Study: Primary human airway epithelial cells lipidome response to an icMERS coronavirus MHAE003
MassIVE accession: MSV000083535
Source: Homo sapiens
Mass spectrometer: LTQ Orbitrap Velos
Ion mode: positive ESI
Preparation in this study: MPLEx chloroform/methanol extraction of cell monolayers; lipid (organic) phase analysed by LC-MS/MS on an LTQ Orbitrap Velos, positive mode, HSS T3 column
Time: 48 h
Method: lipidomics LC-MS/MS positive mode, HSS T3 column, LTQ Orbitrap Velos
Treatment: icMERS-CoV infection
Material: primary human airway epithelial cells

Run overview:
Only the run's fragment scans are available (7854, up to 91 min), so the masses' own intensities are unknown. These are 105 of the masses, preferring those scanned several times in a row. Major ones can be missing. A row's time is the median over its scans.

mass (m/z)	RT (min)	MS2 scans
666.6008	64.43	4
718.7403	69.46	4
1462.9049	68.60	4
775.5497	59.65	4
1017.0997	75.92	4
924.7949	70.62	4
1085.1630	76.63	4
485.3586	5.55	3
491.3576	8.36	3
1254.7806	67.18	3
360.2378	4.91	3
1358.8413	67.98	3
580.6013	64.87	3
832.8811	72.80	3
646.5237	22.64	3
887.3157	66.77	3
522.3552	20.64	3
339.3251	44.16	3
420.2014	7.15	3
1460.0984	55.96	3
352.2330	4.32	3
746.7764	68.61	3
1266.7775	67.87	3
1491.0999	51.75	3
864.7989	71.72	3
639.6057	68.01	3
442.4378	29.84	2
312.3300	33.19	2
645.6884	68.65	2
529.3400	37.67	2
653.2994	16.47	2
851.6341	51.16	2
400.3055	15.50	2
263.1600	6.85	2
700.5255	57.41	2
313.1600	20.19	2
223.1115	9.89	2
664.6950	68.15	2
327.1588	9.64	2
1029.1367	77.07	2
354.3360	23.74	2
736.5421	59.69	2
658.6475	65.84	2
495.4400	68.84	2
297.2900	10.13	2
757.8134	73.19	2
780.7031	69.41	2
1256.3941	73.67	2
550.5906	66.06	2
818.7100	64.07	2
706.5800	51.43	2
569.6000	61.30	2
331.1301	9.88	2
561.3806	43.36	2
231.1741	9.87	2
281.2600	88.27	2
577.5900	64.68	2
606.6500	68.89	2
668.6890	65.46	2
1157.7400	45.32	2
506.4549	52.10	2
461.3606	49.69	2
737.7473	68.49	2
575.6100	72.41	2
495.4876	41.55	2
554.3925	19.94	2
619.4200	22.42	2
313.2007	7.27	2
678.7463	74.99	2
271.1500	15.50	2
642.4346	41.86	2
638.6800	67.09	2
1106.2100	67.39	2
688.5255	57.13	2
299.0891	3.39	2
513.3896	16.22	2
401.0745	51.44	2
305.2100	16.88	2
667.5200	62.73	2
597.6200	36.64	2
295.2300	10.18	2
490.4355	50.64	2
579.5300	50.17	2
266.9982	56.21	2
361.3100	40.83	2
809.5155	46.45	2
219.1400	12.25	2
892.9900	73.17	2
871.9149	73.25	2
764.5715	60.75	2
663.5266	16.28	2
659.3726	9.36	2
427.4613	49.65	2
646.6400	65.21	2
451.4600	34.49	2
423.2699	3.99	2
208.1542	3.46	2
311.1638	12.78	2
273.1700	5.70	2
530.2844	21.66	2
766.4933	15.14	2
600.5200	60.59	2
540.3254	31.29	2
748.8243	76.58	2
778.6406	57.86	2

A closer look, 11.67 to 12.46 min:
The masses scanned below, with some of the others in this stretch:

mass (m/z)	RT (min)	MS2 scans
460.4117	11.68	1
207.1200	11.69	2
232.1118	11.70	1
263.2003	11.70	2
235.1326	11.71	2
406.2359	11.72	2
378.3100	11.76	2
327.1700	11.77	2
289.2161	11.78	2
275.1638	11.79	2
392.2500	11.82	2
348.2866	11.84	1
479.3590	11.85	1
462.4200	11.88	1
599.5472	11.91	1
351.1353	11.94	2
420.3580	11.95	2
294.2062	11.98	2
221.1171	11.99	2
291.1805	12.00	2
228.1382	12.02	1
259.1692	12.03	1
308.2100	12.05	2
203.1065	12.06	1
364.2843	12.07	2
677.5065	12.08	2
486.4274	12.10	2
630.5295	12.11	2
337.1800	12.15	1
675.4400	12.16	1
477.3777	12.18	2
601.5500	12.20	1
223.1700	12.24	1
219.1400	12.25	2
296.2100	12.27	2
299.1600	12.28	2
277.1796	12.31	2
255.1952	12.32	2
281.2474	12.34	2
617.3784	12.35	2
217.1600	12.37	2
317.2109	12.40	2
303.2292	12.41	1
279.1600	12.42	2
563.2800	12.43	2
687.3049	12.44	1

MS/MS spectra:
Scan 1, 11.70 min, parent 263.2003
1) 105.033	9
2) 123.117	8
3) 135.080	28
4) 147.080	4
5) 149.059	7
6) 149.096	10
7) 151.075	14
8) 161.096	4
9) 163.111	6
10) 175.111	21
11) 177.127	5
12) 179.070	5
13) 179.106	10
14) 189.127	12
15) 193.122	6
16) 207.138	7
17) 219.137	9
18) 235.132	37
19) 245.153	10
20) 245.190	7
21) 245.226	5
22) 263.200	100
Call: Best ion formula, uncertain: C17H27O2+. (p = 0.89).
Annotated peaks: 263.200 C17H27O2+ precursor | 245.190 C17H25O+ (loss of H2O) | 219.137 C14H19O2+ (loss of C3H8) | 207.138 C13H19O2+ (loss of C4H8) | 193.122 C12H17O2+ (loss of C5H10) | 189.127 C13H17O+ (loss of C4H10O) | 179.106 C11H15O2+ (loss of C6H12) | 177.127 C12H17O+ (loss of C5H10O) | 175.111 C12H15O+ (loss of C5H12O) | 163.111 C11H15O+ (loss of C6H12O) | 161.096 C11H13O+ (loss of C6H14O) | 151.075 C9H11O2+ (loss of C8H16) | 149.096 C10H13O+ (loss of C7H14O) | 149.059 C9H9O2+ (loss of C8H18) | 147.080 C10H11O+ (loss of C7H16O) | 135.080 C9H11O+ (loss of C8H16O) | 123.117 C9H15+ (loss of C8H12O2) | 105.033 C7H5O+ (loss of C10H22O)

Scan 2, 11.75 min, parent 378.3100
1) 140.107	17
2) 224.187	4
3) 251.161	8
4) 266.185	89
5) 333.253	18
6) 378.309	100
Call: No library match. Tentative formulas, best first: C22H40N3O2+ 0.59. Top candidate: [M+H]+ of C22H39N3O2. Assuming C22H40N3O2+: peaks explained: 333.253 C20H33N2O2+, 266.185 C14H24N3O2+, 140.107 C8H14NO+. Neutral losses: C2H7N to 333.253.

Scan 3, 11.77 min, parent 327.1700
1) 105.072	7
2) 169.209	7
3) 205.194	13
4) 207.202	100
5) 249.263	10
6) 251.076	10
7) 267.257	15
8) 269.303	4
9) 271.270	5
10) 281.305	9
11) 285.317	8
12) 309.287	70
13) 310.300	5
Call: Best ion formula, uncertain: C19H28KO2+. Another ion of the same compound would help confirm this. Much of the strong signal is not assigned to this ion.

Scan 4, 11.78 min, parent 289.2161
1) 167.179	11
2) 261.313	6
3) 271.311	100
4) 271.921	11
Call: Composition C19H29O2+; not identified further. A better scan would help confirm this. Much of the strong signal is not assigned to this ion.

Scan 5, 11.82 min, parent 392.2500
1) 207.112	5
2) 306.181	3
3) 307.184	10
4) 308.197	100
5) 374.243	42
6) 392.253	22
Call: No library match. Tentative formulas, best first: C19H35N3NaO4+ 0.22.

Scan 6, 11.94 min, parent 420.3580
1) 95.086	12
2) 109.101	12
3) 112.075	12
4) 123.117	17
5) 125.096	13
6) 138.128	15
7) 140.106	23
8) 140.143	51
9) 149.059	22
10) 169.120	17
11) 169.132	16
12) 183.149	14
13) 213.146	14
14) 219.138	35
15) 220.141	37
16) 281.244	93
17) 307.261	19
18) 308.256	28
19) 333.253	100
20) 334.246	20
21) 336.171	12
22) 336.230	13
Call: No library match. Tentative formulas, best first: C25H46N3O2+ 0.16. By mass alone: 140.143 C9H18N+, 138.128 C9H16N+, 123.117 C9H15+, 109.101 C8H13+, 95.086 C7H11+.

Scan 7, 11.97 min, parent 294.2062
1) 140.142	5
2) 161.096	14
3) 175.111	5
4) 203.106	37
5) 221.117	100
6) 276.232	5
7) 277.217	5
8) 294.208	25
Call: Ion C17H28NO3+, likely [M+NH4]+ of C17H24O3; structure open. (p = 0.81).
Annotated peaks: 294.208 C17H28NO3+ precursor | 221.117 C13H17O3+ (loss of C4H11N) | 175.111 C12H15O+ (loss of C5H13NO2) | 161.096 C11H13O+ (loss of C6H15NO2)

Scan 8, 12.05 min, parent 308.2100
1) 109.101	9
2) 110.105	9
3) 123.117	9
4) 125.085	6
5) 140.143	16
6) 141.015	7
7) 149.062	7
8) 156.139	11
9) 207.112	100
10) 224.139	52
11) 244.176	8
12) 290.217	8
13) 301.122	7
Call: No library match. No confident formula. By mass alone: 156.139 C9H18NO+, 140.143 C9H18N+, 123.117 C9H15+, 109.101 C8H13+.

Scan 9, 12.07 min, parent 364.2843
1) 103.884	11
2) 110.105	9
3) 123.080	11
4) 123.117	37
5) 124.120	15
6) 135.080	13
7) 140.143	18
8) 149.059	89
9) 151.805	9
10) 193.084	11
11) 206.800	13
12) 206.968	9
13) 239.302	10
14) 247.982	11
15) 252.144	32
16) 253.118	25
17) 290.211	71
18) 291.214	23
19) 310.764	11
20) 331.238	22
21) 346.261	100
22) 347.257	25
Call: Composition C22H38NO3+; not identified further. A better scan would help confirm this.

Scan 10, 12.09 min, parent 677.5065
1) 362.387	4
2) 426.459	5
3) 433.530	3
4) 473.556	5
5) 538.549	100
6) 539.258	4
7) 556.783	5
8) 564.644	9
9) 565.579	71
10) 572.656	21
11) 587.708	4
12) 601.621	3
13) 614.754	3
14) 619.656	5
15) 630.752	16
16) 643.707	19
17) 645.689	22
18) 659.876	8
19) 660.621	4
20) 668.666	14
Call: Best ion formula, uncertain: C37H74O8P+. A better scan would help confirm this. Much of the strong signal is not assigned to this ion.

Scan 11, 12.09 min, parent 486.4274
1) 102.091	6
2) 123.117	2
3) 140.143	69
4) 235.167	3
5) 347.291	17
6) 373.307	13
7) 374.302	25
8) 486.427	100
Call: Best ion formula, uncertain: C28H52N7+. (p = 0.50).
Annotated peaks: 486.427 C28H52N7+ precursor | 374.302 C20H36N7+ (loss of C8H16) | 373.307 C21H37N6+ (loss of C7H15N) | 347.291 C19H35N6+ (loss of C9H17N) | 235.167 C11H19N6+ | 140.143 C9H18N+
Ranked candidates for C28H51N7 [M+H]+: CCCCCCCCN(c1nc(N2CCCC2)nc(N2CCCC2)n1)C1CC(C)(C)NC(C)(C)C1 (0.18) | none of these (0.82)

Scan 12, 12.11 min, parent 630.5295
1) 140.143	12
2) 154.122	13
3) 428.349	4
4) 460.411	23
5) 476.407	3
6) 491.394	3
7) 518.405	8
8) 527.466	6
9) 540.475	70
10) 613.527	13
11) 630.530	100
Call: Likely inorganic or metal-containing ion. A better scan would help confirm this. (p = 0.78)

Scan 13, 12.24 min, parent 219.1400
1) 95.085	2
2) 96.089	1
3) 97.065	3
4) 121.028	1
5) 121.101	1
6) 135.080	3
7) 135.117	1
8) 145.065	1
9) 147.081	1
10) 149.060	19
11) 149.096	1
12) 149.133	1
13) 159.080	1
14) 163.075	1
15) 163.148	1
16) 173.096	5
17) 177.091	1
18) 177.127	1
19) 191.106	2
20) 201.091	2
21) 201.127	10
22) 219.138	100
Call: Ion C14H19O2+, likely [M+H]+ of C14H18O2; structure open. (p = 0.75).
Annotated peaks: 219.138 C14H19O2+ precursor | 201.127 C14H17O+ (loss of H2O) | 191.106 C12H15O2+ (loss of C2H4) | 177.127 C12H17O+ (loss of C2H2O) | 177.091 C11H13O2+ (loss of C3H6) | 173.096 C12H13O+ (loss of C2H6O) | 163.148 C12H19+ (loss of C2O2) | 163.075 C10H11O2+ (loss of C4H8) | 159.080 C11H11O+ (loss of C3H8O) | 149.133 C11H17+ (loss of C3H2O2) | 149.096 C10H13O+ (loss of C4H6O) | 149.060 C9H9O2+ (loss of C5H10) | 145.065 C10H9O+ (loss of C4H10O) | 135.117 C10H15+ (loss of C4H4O2) | 135.080 C9H11O+ (loss of C5H8O) | 121.101 C9H13+ (loss of C5H6O2) | 121.028 C7H5O2+ (loss of C7H14) | 97.065 C6H9O+ (loss of C8H10O) | 95.085 C7H11+ (loss of C7H8O2)

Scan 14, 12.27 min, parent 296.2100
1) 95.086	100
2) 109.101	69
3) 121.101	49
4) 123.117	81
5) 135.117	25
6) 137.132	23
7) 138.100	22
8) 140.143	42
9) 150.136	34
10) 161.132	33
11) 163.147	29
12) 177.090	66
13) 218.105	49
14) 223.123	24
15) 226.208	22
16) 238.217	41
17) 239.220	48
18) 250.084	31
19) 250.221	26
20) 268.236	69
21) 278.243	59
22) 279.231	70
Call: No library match. No confident formula. By mass alone: 163.147 C12H19+, 161.132 C12H17+, 140.143 C9H18N+, 137.132 C10H17+, 135.117 C10H15+, 123.117 C9H15+, 121.101 C9H13+, 109.101 C8H13+, 95.086 C7H11+.

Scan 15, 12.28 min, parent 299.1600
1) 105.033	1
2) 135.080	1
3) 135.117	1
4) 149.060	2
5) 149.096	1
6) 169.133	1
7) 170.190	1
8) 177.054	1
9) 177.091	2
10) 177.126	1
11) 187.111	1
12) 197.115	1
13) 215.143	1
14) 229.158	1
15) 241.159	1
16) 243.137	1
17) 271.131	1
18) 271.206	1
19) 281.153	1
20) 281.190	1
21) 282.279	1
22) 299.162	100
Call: Ion C17H24NaO3+, likely [M+Na]+ of C17H24O3; structure open. Another ion of the same compound would help confirm this. (p = 0.85).
Annotated peaks: 299.162 C17H24NaO3+ precursor | 271.131 C15H20NaO3+ (loss of C2H4) | 243.137 C16H19O2+ | 241.159 C17H21O+ | 229.158 C16H21O+ (loss of CH3NaO2) | 215.143 C15H19O+ (loss of C2H5NaO2) | 197.115 C9H18NaO3+ (loss of C8H6) | 187.111 C13H15O+ (loss of C4H9NaO2) | 177.126 C12H17O+ (loss of C5H7NaO2) | 177.091 C11H13O2+ (loss of C6H11NaO) | 177.054 C10H9O3+ (loss of C7H15Na) | 149.096 C10H13O+ (loss of C7H11NaO2) | 149.060 C9H9O2+ (loss of C8H15NaO) | 135.117 C10H15+ (loss of C7H9NaO3) | 135.080 C9H11O+ (loss of C8H13NaO2) | 105.033 C7H5O+ (loss of C10H19NaO2)

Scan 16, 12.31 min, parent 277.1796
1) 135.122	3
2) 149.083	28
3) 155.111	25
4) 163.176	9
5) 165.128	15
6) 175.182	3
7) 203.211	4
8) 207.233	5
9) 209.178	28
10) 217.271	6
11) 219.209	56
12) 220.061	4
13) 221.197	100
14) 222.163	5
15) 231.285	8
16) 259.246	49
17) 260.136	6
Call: Appears at about the same time as scan 15, and together they fit one molecule, C17H24O3, as [M+Na]+ there and [M+H]+ here. That would make the ion C17H25O3+.

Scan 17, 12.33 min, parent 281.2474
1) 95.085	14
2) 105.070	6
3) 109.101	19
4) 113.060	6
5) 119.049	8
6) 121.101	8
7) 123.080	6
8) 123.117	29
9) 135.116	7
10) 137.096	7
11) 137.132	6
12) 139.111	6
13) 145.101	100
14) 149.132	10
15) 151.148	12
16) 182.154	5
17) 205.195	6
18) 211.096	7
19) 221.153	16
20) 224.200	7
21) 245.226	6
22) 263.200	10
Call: Ion C18H33O2+, likely [M+H]+ of C18H32O2; structure open. (p = 0.74).
Annotated peaks: 245.226 C18H29+ (loss of 2 H2O) | 205.195 C15H25+ (loss of C3H8O2) | 151.148 C11H19+ (loss of C7H14O2) | 149.132 C11H17+ (loss of C7H16O2) | 145.101 C11H13+ | 139.111 C9H15O+ (loss of C9H18O) | 137.132 C10H17+ (loss of C8H16O2) | 137.096 C9H13O+ (loss of C9H20O) | 135.116 C10H15+ (loss of C8H18O2) | 123.117 C9H15+ (loss of C9H18O2) | 123.080 C8H11O+ (loss of C10H22O) | 121.101 C9H13+ (loss of C9H20O2) | 113.060 C6H9O2+ (loss of C12H24) | 109.101 C8H13+ (loss of C10H20O2) | 105.070 C8H9+ | 95.085 C7H11+ (loss of C11H22O2)

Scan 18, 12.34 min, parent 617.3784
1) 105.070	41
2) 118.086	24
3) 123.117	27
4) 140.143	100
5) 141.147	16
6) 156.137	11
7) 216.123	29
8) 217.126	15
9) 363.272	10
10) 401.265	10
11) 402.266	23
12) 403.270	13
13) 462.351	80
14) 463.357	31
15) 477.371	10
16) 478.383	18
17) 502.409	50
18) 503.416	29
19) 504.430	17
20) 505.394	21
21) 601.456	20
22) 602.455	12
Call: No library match. No confident formula. By mass alone: 140.143 C9H18N+, 123.117 C9H15+, 118.086 C5H12NO2+, 105.070 C8H9+.

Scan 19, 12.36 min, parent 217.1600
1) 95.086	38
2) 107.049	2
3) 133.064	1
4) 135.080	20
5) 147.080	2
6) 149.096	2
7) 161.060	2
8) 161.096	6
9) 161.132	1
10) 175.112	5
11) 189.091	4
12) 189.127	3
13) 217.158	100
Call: Ion C15H21O+, likely [M+H]+ of C15H20O; structure open. (p = 0.85).
Annotated peaks: 217.158 C15H21O+ precursor | 189.127 C13H17O+ (loss of C2H4) | 175.112 C12H15O+ (loss of C3H6) | 161.096 C11H13O+ (loss of C4H8) | 149.096 C10H13O+ (loss of C5H8) | 147.080 C10H11O+ (loss of C5H10) | 135.080 C9H11O+ (loss of C6H10) | 107.049 C7H7O+ (loss of C8H14) | 95.086 C7H11+ (loss of C8H10O)

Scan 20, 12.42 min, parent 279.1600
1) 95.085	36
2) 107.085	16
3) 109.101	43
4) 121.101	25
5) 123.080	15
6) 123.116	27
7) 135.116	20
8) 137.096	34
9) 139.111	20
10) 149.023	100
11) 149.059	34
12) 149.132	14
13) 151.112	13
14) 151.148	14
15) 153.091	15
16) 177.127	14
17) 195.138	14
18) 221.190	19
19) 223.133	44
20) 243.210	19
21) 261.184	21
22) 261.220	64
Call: Best ion formula, uncertain: C16H23O4+. A better scan would help confirm this. (p = 0.68).
Annotated peaks: 223.133 C13H19O3+ (loss of C3H4O) | 195.138 C12H19O2+ (loss of C4H4O2) | 177.127 C12H17O+ (loss of C4H6O3) | 153.091 C9H13O2+ (loss of C7H10O2) | 151.148 C11H19+ (loss of C5H4O4) | 151.112 C10H15O+ (loss of C6H8O3) | 149.132 C11H17+ (loss of C5H6O4) | 149.059 C9H9O2+ (loss of C7H14O2) | 149.023 C8H5O3+ (loss of C8H18O) | 139.111 C9H15O+ (loss of C7H8O3) | 137.096 C9H13O+ (loss of C7H10O3) | 135.116 C10H15+ (loss of C6H8O4) | 123.116 C9H15+ (loss of C7H8O4) | 123.080 C8H11O+ (loss of C8H12O3) | 121.101 C9H13+ (loss of C7H10O4) | 109.101 C8H13+ (loss of C8H10O4) | 107.085 C8H11+ (loss of C8H12O4) | 95.085 C7H11+ (loss of C9H12O4)

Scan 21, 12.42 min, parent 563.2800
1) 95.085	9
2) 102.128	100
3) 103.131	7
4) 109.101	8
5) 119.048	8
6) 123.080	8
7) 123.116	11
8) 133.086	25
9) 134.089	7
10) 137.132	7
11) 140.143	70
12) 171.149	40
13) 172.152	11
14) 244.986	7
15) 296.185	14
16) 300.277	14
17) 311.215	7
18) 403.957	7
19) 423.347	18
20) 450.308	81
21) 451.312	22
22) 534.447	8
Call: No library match. No confident formula. By mass alone: 140.143 C9H18N+, 137.132 C10H17+, 123.116 C9H15+, 109.101 C8H13+, 102.128 C6H16N+, 95.085 C7H11+.

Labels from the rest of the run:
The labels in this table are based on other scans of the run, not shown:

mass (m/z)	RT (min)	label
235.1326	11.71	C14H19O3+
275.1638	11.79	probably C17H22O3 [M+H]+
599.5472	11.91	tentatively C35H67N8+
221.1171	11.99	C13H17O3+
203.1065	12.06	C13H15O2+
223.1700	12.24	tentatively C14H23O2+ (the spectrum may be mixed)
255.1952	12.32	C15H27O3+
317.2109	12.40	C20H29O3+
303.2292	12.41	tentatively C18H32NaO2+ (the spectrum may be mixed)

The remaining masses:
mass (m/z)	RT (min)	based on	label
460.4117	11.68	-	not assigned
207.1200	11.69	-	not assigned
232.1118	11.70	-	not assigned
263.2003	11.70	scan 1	tentatively C17H27O2+
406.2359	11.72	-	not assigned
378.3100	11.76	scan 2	not assigned
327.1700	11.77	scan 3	tentatively C19H28KO2+ (the spectrum may be mixed)
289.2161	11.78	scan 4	probably C19H29O2+ (the spectrum may be mixed)
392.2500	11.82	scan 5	not assigned
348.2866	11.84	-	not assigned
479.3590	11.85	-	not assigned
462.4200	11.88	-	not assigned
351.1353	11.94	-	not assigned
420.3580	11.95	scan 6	not assigned
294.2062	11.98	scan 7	probably C17H24O3 [M+NH4]+
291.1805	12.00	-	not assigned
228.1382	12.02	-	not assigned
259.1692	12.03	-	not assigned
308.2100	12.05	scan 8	not assigned
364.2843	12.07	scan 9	probably C22H38NO3+
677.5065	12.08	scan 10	tentatively C37H74O8P+ (the spectrum may be mixed)
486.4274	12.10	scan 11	tentatively C28H52N7+
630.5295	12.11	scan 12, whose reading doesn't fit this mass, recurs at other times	not assigned (perhaps background, or a peak's tail)
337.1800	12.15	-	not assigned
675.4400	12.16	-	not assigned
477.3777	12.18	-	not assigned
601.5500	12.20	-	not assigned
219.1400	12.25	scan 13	probably C14H18O2 [M+H]+
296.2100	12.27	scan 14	not assigned
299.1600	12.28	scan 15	probably C17H24O3 [M+Na]+
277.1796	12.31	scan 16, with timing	probably [M+H]+ of the molecule that gives 299.1600 (C17H24O3)
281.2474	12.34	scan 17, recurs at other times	probably C18H32O2 [M+H]+ (perhaps background, or a peak's tail)
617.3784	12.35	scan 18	not assigned
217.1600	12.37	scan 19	probably C15H20O [M+H]+
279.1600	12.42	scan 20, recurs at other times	tentatively C16H23O4+ (perhaps background, or a peak's tail)
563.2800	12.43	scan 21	not assigned
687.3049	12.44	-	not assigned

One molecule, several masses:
- At 12.28 min, 2 masses probably come from one molecule, C17H24O3: 299.1600 [M+Na]+ and 277.1796 [M+H]+.